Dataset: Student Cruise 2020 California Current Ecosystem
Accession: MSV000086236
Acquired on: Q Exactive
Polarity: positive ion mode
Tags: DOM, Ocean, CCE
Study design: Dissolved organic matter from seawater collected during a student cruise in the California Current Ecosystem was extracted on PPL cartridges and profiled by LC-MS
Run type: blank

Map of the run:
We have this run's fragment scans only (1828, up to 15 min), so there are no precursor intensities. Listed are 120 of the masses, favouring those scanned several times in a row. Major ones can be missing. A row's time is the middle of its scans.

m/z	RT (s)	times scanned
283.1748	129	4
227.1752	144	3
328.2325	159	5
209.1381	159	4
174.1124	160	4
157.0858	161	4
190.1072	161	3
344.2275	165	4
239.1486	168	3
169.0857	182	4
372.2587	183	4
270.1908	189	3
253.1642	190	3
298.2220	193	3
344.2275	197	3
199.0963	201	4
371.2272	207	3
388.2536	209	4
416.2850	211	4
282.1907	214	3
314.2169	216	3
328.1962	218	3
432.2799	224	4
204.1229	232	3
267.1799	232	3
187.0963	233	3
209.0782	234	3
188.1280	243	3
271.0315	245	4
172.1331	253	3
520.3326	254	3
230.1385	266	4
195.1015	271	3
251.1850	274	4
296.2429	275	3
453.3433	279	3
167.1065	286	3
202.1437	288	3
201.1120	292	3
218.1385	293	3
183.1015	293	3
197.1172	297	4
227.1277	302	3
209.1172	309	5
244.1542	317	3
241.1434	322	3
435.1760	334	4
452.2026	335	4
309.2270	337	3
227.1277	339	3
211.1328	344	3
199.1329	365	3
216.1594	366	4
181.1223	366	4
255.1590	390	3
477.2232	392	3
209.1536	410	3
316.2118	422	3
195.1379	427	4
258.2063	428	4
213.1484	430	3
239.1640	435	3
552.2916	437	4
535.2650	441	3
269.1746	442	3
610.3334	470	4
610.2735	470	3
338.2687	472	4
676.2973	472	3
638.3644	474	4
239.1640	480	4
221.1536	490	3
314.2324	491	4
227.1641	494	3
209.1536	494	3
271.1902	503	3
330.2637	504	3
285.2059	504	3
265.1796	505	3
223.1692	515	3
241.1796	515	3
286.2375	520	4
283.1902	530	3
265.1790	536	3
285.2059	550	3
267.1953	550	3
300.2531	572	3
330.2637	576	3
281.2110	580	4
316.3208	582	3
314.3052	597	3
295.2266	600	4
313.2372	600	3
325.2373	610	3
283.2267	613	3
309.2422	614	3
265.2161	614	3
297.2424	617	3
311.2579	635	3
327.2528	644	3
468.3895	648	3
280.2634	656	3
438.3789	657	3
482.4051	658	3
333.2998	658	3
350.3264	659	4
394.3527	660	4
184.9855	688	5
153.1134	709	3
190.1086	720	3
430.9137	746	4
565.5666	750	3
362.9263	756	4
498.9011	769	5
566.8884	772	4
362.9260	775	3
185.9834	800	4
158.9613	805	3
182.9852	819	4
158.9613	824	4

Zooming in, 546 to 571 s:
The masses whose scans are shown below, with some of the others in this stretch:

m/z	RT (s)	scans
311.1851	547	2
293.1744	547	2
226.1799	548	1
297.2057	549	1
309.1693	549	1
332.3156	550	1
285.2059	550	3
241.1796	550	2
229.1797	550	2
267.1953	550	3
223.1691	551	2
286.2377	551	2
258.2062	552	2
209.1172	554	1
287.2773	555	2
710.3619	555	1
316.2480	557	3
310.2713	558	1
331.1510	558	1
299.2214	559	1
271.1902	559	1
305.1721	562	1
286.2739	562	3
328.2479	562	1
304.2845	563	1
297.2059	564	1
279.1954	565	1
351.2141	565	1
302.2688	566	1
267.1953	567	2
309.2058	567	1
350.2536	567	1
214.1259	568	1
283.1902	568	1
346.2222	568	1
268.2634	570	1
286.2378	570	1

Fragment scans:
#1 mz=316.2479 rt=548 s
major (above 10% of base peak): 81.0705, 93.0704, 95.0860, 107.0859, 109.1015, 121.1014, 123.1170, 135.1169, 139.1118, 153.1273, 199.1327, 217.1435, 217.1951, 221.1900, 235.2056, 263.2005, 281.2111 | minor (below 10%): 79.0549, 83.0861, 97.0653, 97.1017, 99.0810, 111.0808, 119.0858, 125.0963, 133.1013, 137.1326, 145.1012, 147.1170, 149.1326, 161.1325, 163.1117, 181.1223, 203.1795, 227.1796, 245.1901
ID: Composition C17H34NO4+; not identified further. Estimated probability 1.00.
Annotated peaks:
281.2111: C17H29O3+ (loss of H2O + NH3)
263.2005: C17H27O2+ (loss of 2 H2O + NH3)
245.1901: C17H25O+
235.2056: C16H27O+
227.1796: C17H23+
221.1900: C15H25O+
217.1951: C16H25+
217.1435: C11H21O4+ (loss of C6H13N)
203.1795: C15H23+
199.1327: C11H19O3+
163.1117: C11H15O+
161.1325: C12H17+
153.1273: C10H17O+
149.1326: C11H17+
147.1170: C11H15+
145.1012: C11H13+
139.1118: C9H15O+
137.1326: C10H17+
135.1169: C10H15+
133.1013: C10H13+
125.0963: C8H13O+
123.1170: C9H15+
119.0858: C9H11+
109.1015: C8H13+
107.0859: C8H11+
99.0810: C6H11O+
97.1017: C7H13+
97.0653: C6H9O+
95.0860: C7H11+
93.0704: C7H9+
83.0861: C6H11+
81.0705: C6H9+
79.0549: C6H7+

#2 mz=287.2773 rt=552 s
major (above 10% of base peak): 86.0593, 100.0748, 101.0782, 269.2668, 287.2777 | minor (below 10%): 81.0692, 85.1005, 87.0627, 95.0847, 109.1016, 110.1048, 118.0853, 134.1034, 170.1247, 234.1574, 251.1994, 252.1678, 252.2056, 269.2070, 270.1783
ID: Ion formula probably C17H36NO2+. The selected precursor is its M+1 isotope peak.

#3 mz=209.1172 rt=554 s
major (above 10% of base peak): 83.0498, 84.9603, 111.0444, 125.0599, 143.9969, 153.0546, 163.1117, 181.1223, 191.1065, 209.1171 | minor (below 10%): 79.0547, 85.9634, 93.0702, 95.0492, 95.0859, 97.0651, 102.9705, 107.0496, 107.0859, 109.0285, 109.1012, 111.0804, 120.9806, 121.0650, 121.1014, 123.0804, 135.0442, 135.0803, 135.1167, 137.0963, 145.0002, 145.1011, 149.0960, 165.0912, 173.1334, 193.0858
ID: Composition C12H17O3+; not identified further. Estimated probability 0.99.
Annotated peaks:
209.1171: precursor
193.0858: C11H13O3+ (loss of CH4)
191.1065: C12H15O2+ (loss of H2O)
181.1223: C11H17O2+ (loss of CO)
165.0912: C10H13O2+ (loss of C2H4O)
163.1117: C11H15O+ (loss of CH2O2)
153.0546: C8H9O3+ (loss of C4H8)
149.0960: C10H13O+ (loss of C2H4O2)
145.1011: C11H13+ (loss of CH2O2 + H2O)
137.0963: C9H13O+ (loss of C3H4O2)
135.1167: C10H15+ (loss of C2H2O3)
135.0803: C9H11O+ (loss of C3H6O2)
135.0442: C8H7O2+ (loss of C4H10O)
125.0599: C7H9O2+ (loss of C5H8O)
123.0804: C8H11O+ (loss of C4H6O2)
121.0650: C8H9O+ (loss of C4H8O2)
111.0804: C7H11O+ (loss of C5H6O2)
111.0444: C6H7O2+ (loss of C6H10O)
109.1012: C8H13+
109.0285: C6H5O2+
107.0859: C8H11+
107.0496: C7H7O+
97.0651: C6H9O+
95.0859: C7H11+
95.0492: C6H7O+
93.0702: C7H9+
83.0498: C5H7O+
79.0547: C6H7+

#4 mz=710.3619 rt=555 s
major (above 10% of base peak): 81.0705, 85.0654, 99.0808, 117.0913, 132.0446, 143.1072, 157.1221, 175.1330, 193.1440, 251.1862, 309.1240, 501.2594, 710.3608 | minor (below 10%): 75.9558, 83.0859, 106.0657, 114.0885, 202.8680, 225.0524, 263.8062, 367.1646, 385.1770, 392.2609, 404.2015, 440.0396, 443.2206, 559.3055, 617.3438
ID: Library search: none. Tentative formulas, best first: C36H53N3NaO10+ 0.11. Low-mass fragments fit 143.1072 C8H15O2+, 117.0913 C6H13O2+, 106.0657 C7H8N+, 99.0808 C6H11O+, 85.0654 C5H9O+, 83.0859 C6H11+, 81.0705 C6H9+.

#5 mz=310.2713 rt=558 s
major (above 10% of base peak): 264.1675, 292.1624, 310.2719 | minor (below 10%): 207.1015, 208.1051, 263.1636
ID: Composition C17H37NNaO2+; not identified further. Another ion of the same compound would help confirm this.

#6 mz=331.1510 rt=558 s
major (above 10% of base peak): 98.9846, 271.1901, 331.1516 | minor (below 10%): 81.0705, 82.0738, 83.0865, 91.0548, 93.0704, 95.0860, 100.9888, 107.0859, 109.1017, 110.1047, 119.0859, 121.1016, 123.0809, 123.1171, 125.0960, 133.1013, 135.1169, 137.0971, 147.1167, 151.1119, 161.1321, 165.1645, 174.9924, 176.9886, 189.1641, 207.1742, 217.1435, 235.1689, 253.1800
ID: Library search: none. No confident formula. Low-mass fragments fit 133.1013 C10H13+, 109.1017 C8H13+, 107.0859 C8H11+, 81.0705 C6H9+.

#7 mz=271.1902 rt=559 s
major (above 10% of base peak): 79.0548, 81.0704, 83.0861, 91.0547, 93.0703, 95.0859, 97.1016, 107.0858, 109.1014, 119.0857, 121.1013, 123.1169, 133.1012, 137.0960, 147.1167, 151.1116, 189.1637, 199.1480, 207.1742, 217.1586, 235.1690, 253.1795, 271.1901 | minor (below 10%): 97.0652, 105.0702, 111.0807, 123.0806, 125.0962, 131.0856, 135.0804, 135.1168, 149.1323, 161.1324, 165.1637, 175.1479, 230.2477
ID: Ion C15H27O4+, likely [M+H]+ of C15H26O4; structure open. Estimated probability 0.86. Class: Fatty Acyls.
Annotated peaks:
271.1901: precursor
253.1795: C15H25O3+ (loss of H2O)
235.1690: C15H23O2+ (loss of 2 H2O)
217.1586: C15H21O+ (loss of 3 H2O)
207.1742: C14H23O+ (loss of CH2O2 + H2O)
199.1480: C15H19+
189.1637: C14H21+
175.1479: C13H19+
165.1637: C12H21+
161.1324: C12H17+
151.1116: C10H15O+
149.1323: C11H17+
147.1167: C11H15+
137.0960: C9H13O+
135.1168: C10H15+
135.0804: C9H11O+
133.1012: C10H13+
131.0856: C10H11+
125.0962: C8H13O+
123.1169: C9H15+
123.0806: C8H11O+
119.0857: C9H11+
111.0807: C7H11O+
109.1014: C8H13+
107.0858: C8H11+
105.0702: C8H9+
97.1016: C7H13+
97.0652: C6H9O+
95.0859: C7H11+
93.0703: C7H9+
91.0547: C7H7+
83.0861: C6H11+
81.0704: C6H9+
79.0548: C6H7+

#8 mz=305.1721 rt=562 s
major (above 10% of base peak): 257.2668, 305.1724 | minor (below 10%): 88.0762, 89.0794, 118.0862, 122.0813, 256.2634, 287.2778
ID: Composition C16H26NaO4+; not identified further. Another ion of the same compound would help confirm this.

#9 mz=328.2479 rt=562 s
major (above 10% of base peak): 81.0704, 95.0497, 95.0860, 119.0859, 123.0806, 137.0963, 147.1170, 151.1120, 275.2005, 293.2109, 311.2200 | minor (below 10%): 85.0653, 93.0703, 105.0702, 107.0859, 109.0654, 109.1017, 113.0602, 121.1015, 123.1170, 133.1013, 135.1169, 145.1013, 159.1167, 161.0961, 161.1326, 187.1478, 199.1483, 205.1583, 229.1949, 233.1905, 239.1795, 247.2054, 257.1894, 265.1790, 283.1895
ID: Ion C18H34NO4+, likely [M+NH4]+ of C18H30O4; structure open. Estimated probability 0.93.
Annotated peaks:
293.2109: C18H29O3+ (loss of H2O + NH3)
275.2005: C18H27O2+ (loss of 2 H2O + NH3)
247.2054: C17H27O+
239.1795: C18H23+
233.1905: C16H25O+
229.1949: C17H25+
199.1483: C15H19+
161.1326: C12H17+
161.0961: C11H13O+
159.1167: C12H15+
151.1120: C10H15O+
147.1170: C11H15+
145.1013: C11H13+
137.0963: C9H13O+
135.1169: C10H15+
133.1013: C10H13+
123.1170: C9H15+
123.0806: C8H11O+
119.0859: C9H11+
113.0602: C6H9O2+
109.1017: C8H13+
109.0654: C7H9O+
107.0859: C8H11+
105.0702: C8H9+
95.0860: C7H11+
95.0497: C6H7O+
93.0703: C7H9+
85.0653: C5H9O+
81.0704: C6H9+

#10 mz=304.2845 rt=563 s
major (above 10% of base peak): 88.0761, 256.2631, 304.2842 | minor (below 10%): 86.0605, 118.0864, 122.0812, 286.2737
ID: Composition C17H38NO3+; not identified further.

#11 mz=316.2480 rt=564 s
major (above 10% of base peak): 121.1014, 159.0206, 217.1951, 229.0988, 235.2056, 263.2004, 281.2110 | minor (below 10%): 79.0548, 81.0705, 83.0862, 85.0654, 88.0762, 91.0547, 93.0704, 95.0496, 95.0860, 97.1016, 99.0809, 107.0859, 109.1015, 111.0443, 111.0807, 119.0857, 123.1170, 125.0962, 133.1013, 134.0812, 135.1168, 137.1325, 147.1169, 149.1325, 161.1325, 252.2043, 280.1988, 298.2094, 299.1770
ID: Ion C17H34NO4+, likely [M+NH4]+ of C17H30O4; structure open. Much of the strong signal is not assigned to this ion.

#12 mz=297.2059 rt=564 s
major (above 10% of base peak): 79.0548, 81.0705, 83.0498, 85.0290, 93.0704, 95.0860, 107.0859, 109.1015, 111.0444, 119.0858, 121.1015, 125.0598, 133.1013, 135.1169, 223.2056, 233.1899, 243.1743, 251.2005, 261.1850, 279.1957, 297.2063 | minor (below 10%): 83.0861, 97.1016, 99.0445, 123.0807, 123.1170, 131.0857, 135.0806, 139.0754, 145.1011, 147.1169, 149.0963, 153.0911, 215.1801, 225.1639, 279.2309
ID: Composition C17H29O4+; not identified further. Estimated probability 0.94.
Annotated peaks:
297.2063: precursor
279.1957: C17H27O3+ (loss of H2O)
261.1850: C17H25O2+ (loss of 2 H2O)
251.2005: C16H27O2+ (loss of CH2O2)
243.1743: C17H23O+ (loss of 3 H2O)
233.1899: C16H25O+ (loss of CH2O2 + H2O)
225.1639: C17H21+
223.2056: C15H27O+ (loss of C2H2O3)
215.1801: C16H23+
153.0911: C9H13O2+
149.0963: C10H13O+
147.1169: C11H15+
145.1011: C11H13+
139.0754: C8H11O2+
135.1169: C10H15+
135.0806: C9H11O+
133.1013: C10H13+
131.0857: C10H11+
125.0598: C7H9O2+
123.1170: C9H15+
123.0807: C8H11O+
119.0858: C9H11+
111.0444: C6H7O2+
109.1015: C8H13+
107.0859: C8H11+
99.0445: C5H7O2+
97.1016: C7H13+
95.0860: C7H11+
93.0704: C7H9+
85.0290: C4H5O2+
83.0861: C6H11+
83.0498: C5H7O+
81.0705: C6H9+
79.0548: C6H7+

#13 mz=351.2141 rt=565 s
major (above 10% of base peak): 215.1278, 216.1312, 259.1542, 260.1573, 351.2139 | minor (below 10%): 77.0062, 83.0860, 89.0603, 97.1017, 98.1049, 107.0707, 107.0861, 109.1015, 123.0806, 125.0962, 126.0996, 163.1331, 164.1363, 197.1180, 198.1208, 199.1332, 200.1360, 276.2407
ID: Composition C18H32NaO5+; not identified further. Another ion of the same compound would help confirm this.

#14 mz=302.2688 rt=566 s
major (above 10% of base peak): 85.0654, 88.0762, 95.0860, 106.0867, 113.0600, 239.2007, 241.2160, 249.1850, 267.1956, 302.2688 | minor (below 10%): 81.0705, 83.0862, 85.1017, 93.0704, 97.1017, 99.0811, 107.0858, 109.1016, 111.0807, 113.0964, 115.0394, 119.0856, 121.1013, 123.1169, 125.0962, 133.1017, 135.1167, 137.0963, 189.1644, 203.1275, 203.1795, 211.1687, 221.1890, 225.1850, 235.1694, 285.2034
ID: Composition C17H36NO3+; not identified further. Estimated probability 0.99.
Annotated peaks:
302.2688: precursor
241.2160: C15H29O2+ (loss of C2H7NO)
239.2007: C15H27O2+
225.1850: C14H25O2+
189.1644: C14H21+
137.0963: C9H13O+
135.1167: C10H15+
125.0962: C8H13O+
123.1169: C9H15+
113.0600: C6H9O2+
109.1016: C8H13+
107.0858: C8H11+
99.0811: C6H11O+
97.1017: C7H13+
95.0860: C7H11+
93.0704: C7H9+
85.1017: C6H13+
85.0654: C5H9O+
83.0862: C6H11+
81.0705: C6H9+

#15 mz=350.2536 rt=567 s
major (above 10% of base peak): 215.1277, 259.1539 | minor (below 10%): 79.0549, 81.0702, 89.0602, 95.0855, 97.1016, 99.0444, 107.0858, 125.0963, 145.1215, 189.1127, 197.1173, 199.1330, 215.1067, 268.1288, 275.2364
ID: Composition C17H36NO6+; not identified further. Much of the strong signal is not assigned to this ion.

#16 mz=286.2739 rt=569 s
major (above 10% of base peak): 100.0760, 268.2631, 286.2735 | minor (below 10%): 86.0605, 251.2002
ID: Ion C17H36NO2+, likely [M+H]+ of C17H35NO2; structure open.

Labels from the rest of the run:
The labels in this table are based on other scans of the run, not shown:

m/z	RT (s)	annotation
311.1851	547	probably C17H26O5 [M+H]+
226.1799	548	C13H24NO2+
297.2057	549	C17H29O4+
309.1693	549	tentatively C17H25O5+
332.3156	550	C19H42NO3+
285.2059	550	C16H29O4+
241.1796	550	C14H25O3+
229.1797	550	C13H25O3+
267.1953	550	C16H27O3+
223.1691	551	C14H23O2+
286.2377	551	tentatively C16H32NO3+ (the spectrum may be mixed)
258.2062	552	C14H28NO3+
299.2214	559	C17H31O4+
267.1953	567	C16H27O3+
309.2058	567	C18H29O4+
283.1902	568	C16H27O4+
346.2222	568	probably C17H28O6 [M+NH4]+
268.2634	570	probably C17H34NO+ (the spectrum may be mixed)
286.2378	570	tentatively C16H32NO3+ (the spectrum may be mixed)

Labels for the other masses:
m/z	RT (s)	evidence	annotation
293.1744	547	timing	probably [M+H-H2O]+ of the molecule that gives 311.1851 (C17H26O5)
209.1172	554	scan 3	C12H17O3+
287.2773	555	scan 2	perhaps an isotope peak of C17H36NO2+
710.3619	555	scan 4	unlabelled
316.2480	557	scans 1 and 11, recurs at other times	probably C17H30O4 [M+NH4]+ (the spectrum may be mixed) (perhaps background, or a peak's tail)
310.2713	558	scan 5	probably C17H37NNaO2+
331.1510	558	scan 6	unlabelled
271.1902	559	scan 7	probably C15H26O4 [M+H]+
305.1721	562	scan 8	probably C16H26NaO4+
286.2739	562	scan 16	probably C17H35NO2 [M+H]+
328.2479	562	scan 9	probably C18H30O4 [M+NH4]+
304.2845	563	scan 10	probably C17H38NO3+
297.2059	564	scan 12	C17H29O4+
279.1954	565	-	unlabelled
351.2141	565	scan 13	probably C18H32NaO5+
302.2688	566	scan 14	C17H36NO3+
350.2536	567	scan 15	probably C17H36NO6+ (the spectrum may be mixed)
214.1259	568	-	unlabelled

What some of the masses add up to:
- At 547 s, 2 masses probably come from one molecule, C17H26O5: 311.1851 [M+H]+ and 293.1744 [M+H-H2O]+.